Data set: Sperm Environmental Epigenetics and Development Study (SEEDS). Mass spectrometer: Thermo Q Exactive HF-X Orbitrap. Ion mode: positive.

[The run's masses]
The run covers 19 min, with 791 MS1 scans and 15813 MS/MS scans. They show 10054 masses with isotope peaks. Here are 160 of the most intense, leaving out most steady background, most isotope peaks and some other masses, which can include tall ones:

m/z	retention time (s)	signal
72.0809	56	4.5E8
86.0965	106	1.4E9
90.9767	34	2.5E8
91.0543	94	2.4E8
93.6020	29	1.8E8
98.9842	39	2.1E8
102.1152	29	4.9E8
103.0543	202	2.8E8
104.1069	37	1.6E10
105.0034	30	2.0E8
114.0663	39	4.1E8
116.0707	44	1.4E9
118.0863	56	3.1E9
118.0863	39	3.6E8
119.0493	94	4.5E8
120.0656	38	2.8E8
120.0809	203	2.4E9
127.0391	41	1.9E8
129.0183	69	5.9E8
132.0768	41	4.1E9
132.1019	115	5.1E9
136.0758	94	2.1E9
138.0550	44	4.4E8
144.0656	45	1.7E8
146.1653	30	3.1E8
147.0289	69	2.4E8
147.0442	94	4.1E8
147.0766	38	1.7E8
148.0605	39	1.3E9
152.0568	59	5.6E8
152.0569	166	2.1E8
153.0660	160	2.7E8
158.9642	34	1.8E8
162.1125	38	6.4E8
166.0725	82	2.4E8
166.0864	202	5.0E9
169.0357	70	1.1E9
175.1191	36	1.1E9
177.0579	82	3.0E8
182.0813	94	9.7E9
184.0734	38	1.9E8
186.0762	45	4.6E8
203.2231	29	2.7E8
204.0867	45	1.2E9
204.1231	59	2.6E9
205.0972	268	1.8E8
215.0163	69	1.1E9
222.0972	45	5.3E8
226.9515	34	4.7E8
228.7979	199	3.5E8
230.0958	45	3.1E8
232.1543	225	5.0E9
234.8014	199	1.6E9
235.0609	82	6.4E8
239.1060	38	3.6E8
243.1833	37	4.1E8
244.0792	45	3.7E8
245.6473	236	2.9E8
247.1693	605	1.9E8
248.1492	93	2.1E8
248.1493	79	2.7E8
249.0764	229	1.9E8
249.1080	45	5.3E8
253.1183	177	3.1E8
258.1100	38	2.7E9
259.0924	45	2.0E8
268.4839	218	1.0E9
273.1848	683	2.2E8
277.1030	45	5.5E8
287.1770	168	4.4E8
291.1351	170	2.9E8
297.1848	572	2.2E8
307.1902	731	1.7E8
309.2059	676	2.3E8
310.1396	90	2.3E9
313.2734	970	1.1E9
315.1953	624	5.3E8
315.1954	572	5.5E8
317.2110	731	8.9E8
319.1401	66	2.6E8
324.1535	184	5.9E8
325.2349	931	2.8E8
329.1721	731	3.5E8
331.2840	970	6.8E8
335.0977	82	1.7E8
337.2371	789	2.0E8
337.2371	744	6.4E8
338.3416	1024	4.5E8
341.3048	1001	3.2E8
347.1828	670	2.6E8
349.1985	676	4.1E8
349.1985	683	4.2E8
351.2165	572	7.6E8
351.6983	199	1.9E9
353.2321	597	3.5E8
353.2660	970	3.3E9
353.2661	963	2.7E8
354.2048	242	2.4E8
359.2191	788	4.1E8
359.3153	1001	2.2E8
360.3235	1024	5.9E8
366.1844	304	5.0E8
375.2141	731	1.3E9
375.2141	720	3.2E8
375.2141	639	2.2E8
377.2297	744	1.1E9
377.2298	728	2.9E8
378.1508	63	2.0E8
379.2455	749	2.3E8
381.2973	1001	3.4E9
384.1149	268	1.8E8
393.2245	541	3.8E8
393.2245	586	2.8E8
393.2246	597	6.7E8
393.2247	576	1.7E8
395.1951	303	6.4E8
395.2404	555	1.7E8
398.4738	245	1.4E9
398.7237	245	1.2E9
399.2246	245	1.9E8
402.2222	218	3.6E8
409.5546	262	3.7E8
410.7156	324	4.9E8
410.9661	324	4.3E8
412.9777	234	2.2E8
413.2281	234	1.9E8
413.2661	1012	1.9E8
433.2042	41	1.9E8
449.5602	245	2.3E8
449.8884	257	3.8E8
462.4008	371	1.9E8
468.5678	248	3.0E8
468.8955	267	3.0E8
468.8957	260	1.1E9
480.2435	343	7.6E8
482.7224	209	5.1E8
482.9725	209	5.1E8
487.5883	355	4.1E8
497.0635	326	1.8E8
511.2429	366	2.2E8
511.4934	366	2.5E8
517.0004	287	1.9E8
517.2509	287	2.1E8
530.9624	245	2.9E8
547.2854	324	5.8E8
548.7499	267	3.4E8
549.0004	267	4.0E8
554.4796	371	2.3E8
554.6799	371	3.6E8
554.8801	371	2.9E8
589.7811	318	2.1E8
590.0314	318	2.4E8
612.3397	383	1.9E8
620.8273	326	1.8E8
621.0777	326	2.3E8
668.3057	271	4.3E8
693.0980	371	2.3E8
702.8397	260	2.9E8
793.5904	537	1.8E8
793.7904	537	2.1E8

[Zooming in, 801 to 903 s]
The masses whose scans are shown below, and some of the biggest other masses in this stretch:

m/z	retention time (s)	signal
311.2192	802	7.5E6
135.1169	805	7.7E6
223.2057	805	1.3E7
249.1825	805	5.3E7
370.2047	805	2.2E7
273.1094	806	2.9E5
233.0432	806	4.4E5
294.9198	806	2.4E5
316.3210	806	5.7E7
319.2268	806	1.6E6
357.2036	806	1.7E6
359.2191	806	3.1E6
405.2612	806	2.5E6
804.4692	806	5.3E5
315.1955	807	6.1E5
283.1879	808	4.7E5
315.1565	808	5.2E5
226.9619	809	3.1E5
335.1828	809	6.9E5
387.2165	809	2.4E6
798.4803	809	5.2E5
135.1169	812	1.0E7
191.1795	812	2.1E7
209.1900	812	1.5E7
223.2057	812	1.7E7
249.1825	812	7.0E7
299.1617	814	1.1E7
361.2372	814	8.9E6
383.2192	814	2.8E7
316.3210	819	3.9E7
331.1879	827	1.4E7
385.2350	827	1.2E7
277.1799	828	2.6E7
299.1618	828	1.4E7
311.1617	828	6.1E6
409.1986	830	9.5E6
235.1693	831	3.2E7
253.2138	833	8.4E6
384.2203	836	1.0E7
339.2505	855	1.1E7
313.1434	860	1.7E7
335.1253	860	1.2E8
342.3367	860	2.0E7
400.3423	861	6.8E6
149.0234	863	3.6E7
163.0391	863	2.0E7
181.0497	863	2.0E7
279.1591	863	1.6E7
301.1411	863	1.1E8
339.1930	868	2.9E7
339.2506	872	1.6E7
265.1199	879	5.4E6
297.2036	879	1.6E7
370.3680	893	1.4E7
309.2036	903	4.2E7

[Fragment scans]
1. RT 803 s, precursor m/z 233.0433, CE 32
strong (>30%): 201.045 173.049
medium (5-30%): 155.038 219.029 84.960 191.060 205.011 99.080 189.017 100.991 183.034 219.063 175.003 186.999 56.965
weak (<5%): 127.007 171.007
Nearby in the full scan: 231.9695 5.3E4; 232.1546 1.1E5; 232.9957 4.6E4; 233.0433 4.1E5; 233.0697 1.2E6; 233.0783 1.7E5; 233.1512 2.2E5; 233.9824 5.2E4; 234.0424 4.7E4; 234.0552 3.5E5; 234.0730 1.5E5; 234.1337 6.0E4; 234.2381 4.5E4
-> No confident match or formula. The spectrum may be mixed.

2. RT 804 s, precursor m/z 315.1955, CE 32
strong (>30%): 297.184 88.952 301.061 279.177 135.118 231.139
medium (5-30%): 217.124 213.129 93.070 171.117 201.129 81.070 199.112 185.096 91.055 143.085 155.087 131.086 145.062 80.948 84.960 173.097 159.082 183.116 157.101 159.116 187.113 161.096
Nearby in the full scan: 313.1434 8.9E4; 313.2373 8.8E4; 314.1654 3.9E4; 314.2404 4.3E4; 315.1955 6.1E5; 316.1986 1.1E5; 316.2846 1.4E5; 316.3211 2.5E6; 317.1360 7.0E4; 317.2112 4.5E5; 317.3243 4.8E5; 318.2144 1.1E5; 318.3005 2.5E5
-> Losses from the precursor: H2O to 297.184. Low-mass fragments fit 171.117 C13H15+, 157.101 C12H13+, 131.086 C10H11+, 93.070 C7H9+, 91.055 C7H7+, 81.070 C6H9+.

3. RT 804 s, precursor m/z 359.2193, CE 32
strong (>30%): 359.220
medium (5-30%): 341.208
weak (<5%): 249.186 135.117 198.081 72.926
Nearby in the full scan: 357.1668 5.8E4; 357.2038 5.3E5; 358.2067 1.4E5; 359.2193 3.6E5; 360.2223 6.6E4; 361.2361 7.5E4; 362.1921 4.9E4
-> Best ion formula, uncertain: C20H32NaO4+. (p = 0.89).
Annotated peaks:
  359.220 = C20H32NaO4+ (precursor)
  341.208 = C20H30NaO3+ (loss of H2O)
  249.186 = C16H25O2+ (loss of C4H7NaO2)
  135.117 = C10H15+

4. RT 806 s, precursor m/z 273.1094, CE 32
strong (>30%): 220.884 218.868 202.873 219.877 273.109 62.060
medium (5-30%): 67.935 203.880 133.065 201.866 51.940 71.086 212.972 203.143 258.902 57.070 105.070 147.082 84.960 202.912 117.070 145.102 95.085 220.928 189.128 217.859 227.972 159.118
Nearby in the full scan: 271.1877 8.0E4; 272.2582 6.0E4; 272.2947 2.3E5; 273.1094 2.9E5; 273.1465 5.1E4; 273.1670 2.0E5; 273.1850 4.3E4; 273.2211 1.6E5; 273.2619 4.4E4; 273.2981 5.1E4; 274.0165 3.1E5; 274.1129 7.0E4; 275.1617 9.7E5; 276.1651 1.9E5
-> Low-mass fragments fit 145.102 C11H13+, 117.070 C9H9+, 105.070 C8H9+, 95.085 C7H11+, 71.086 C5H11+, 62.060 C2H8NO+, 57.070 C4H9+. The spectrum may be mixed.

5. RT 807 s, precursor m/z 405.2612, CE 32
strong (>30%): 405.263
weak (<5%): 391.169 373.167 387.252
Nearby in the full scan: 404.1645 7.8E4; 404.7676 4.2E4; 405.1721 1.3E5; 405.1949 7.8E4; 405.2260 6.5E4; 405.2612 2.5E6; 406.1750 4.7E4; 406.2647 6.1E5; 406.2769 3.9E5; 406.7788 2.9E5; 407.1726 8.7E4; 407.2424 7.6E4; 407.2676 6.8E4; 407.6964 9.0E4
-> Best ion formula, uncertain: C22H38NaO5+.

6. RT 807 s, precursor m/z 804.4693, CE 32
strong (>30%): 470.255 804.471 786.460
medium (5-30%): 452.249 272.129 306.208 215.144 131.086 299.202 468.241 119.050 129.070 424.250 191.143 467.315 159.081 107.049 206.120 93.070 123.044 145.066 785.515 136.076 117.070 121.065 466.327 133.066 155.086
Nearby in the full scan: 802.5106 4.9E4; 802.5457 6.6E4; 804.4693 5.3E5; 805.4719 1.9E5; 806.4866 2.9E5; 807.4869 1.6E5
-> Losses from the precursor: H2O to 786.460. Low-mass fragments fit 136.076 C8H10NO+, 131.086 C10H11+, 129.070 C10H9+, 123.044 C7H7O2+, 121.065 C8H9O+, 117.070 C9H9+, 107.049 C7H7O+, 93.070 C7H9+.

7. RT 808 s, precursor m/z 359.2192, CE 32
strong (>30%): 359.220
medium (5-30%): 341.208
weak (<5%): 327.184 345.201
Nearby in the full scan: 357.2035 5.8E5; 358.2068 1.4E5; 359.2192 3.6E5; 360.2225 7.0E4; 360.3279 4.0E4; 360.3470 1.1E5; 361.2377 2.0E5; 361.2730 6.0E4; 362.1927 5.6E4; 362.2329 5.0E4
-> Best ion formula, uncertain: C20H32NaO4+. A better scan would help confirm this.

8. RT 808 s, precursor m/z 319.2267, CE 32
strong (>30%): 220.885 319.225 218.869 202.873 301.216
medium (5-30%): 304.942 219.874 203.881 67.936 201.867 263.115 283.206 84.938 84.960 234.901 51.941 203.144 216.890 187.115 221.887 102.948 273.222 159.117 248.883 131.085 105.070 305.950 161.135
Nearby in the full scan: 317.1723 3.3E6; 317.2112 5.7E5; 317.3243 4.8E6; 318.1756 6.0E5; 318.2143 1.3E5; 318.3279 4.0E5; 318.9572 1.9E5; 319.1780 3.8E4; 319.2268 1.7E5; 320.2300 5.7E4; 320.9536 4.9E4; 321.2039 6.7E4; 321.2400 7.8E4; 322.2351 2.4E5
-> Losses from the precursor: H2O to 301.216. Low-mass fragments fit 159.117 C12H15+, 105.070 C8H9+. The spectrum may be mixed.

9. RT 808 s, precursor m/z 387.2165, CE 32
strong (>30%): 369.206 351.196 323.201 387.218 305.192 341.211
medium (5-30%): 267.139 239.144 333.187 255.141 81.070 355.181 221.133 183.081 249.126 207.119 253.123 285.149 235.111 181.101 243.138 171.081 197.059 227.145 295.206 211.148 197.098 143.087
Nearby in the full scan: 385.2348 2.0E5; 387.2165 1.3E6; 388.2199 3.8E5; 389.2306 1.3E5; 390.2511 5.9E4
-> The ion is C23H31O5+. (p = 0.99).
Annotated peaks:
  387.218 = C23H31O5+ (precursor)
  369.206 = C23H29O4+ (loss of H2O)
  351.196 = C23H27O3+ (loss of 2 H2O)
  341.211 = C22H29O3+ (loss of CH2O2)
  323.201 = C22H27O2+ (loss of CH2O2 + H2O)
  295.206 = C21H27O+ (loss of C2H4O4)
  285.149 = C18H21O3+ (loss of C5H10O2)
  267.139 = C18H19O2+ (loss of C5H12O3)
  253.123 = C17H17O2+ (loss of C6H14O3)
  243.138 = C16H19O2+ (loss of C7H12O3)
  221.133 = C17H17+ (loss of C6H14O5)
  211.148 = C16H19+ (loss of C7H12O5)
  197.059 = C13H9O2+ (loss of C10H22O3)
  183.081 = C13H11O+
  181.101 = C14H13+
  171.081 = C12H11O+
  143.087 = C11H11+
  81.070 = C6H9+

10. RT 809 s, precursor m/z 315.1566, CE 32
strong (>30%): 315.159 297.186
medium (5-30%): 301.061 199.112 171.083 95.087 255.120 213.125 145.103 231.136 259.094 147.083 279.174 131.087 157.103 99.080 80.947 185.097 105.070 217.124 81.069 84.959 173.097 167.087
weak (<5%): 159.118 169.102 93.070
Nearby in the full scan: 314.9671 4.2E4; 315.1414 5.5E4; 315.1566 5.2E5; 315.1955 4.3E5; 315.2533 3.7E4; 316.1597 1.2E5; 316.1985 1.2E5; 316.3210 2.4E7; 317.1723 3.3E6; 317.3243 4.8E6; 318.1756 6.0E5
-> Best ion formula, uncertain: C17H24NaO4+. The spectrum may be mixed.

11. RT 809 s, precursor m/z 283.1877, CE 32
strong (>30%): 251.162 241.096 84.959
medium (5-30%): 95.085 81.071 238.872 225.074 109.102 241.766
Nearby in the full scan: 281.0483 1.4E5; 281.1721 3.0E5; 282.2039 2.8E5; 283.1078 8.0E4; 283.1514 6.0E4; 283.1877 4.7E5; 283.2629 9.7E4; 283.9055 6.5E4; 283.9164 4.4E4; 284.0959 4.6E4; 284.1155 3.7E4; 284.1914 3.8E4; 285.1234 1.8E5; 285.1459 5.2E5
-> Losses from the precursor: CH4O to 251.162.

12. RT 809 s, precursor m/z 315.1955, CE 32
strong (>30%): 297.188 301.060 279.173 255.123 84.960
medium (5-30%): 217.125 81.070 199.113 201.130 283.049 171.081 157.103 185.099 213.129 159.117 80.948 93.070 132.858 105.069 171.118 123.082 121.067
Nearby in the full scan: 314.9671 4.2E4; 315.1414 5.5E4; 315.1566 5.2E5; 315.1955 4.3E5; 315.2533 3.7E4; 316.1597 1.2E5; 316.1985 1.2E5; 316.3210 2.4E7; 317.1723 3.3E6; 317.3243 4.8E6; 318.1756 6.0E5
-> Best ion formula, uncertain: C20H27O3+. The spectrum may be mixed.

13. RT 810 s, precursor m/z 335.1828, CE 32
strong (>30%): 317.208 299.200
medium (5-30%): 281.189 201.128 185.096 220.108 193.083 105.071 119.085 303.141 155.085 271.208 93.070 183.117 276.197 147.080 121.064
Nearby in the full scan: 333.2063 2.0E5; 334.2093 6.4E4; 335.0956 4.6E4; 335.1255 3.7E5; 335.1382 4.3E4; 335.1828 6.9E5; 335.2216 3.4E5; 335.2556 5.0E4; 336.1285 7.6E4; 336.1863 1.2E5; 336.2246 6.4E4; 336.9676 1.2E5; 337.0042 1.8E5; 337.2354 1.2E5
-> Best ion formula, uncertain: C17H28NaO5+. This spectrum alone may not be enough to confirm it. The spectrum may be mixed.

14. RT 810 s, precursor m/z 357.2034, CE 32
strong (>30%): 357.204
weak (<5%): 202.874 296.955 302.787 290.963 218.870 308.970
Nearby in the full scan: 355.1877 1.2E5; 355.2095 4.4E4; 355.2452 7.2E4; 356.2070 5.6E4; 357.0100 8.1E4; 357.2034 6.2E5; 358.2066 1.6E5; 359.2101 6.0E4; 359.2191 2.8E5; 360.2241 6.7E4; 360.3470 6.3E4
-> Best ion formula, uncertain: C20H30NaO4+. A better scan would help confirm this.

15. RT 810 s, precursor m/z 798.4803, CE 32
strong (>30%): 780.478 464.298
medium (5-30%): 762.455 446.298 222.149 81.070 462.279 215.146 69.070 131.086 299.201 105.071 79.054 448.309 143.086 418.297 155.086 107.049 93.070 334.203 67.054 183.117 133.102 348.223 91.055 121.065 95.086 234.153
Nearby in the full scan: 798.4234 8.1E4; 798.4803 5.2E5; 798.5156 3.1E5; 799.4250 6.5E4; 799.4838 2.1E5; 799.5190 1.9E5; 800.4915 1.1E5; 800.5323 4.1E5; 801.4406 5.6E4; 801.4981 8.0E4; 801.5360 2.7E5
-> Low-mass fragments fit 155.086 C12H11+, 143.086 C11H11+, 131.086 C10H11+, 121.065 C8H9O+, 107.049 C7H7O+, 95.086 C7H11+, 93.070 C7H9+, 91.055 C7H7+, 81.070 C6H9+, 79.054 C6H7+, 69.070 C5H9+, 67.054 C5H7+.

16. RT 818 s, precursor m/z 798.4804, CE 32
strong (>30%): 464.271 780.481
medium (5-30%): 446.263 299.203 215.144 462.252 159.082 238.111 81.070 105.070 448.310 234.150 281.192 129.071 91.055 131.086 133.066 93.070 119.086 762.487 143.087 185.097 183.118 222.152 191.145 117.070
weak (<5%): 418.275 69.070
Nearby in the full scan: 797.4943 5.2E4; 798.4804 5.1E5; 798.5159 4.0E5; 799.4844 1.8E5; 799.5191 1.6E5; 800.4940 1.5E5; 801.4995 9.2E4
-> Low-mass fragments fit 131.086 C10H11+, 117.070 C9H9+, 105.070 C8H9+, 93.070 C7H9+, 91.055 C7H7+, 81.070 C6H9+.

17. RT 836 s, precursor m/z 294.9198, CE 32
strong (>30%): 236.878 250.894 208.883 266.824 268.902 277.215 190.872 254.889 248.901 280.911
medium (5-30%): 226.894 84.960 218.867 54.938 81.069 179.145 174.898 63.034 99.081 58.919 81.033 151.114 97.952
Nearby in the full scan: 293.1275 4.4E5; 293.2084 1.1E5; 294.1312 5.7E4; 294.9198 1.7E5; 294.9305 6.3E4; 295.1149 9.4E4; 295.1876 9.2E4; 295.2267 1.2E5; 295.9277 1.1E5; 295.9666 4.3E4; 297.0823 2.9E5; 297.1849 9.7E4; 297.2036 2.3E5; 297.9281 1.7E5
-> Likely inorganic or metal-containing ion. (p = 0.80) The spectrum may be mixed.

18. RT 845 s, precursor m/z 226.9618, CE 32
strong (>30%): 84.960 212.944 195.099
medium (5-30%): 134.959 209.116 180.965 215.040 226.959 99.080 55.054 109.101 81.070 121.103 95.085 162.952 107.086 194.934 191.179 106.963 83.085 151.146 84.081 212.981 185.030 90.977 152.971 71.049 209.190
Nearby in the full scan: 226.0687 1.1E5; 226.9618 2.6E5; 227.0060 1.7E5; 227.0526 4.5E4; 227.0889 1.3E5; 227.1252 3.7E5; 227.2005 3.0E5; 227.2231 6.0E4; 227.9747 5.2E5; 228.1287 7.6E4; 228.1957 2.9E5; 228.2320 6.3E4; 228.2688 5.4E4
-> No annotation. The spectrum may be mixed.

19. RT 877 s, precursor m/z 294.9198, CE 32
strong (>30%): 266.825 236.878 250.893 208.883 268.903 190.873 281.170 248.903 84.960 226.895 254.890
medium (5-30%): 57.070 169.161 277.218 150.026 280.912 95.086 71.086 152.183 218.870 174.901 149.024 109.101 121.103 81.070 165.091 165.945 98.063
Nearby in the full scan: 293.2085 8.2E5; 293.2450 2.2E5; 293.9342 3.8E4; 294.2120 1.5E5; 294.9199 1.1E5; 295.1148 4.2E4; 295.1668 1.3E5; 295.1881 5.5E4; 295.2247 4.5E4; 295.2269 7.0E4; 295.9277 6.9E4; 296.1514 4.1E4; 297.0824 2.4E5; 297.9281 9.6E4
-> Likely inorganic or metal-containing ion. A better scan would help confirm this. (p = 0.78) The spectrum may be mixed.

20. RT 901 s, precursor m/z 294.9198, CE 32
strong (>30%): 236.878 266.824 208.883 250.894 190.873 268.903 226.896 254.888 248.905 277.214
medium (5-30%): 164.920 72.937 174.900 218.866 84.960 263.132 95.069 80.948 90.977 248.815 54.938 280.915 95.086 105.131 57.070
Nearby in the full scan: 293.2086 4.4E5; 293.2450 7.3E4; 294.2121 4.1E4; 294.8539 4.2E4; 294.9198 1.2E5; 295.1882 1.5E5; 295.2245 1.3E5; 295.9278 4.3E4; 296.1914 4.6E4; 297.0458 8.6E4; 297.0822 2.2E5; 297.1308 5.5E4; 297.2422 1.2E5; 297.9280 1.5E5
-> Likely inorganic or metal-containing ion. (p = 0.80) The spectrum may be mixed.

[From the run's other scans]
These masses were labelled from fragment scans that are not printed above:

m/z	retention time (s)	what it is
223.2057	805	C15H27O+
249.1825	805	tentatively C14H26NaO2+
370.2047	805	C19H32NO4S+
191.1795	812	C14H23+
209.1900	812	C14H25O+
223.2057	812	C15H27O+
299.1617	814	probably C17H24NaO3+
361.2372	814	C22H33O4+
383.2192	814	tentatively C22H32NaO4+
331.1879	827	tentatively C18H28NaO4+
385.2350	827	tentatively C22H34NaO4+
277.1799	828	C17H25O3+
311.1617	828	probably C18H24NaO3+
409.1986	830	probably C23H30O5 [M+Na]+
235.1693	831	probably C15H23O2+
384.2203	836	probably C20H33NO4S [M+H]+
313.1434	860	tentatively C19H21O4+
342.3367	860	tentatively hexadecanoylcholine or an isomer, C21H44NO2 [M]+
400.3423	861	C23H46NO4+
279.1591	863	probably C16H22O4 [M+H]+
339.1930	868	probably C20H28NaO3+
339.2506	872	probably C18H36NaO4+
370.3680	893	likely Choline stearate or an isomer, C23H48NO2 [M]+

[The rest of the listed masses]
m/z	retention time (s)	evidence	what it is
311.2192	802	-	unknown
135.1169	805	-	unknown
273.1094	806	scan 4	unknown
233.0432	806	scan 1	unknown
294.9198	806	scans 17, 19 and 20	probably an inorganic or metal-containing ion
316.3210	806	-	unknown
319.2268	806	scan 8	unknown
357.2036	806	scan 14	tentatively C20H30NaO4+
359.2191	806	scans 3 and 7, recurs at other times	tentatively C20H32NaO4+ (perhaps background, or a peak's tail)
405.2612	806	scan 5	tentatively C22H38NaO5+
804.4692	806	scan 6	unknown
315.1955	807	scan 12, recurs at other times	tentatively C20H27O3+ (the spectrum may be mixed) (perhaps background, or a peak's tail)
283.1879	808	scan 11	unknown
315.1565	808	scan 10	tentatively C17H24NaO4+ (the spectrum may be mixed)
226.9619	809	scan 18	unknown
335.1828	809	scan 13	tentatively C17H28NaO5+ (the spectrum may be mixed)
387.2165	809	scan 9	C23H31O5+
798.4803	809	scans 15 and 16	unknown
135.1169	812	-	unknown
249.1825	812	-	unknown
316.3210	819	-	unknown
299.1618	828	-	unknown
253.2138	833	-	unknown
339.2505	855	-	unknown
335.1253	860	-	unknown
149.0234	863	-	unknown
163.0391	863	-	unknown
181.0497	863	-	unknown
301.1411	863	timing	probably [M+Na]+ of the molecule that gives 279.1591 (C16H22O4)
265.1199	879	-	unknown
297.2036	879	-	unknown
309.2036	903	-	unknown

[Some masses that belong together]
- At 863 s, 2 masses probably come from one molecule, C16H22O4: 279.1591 [M+H]+ and 301.1411 [M+Na]+.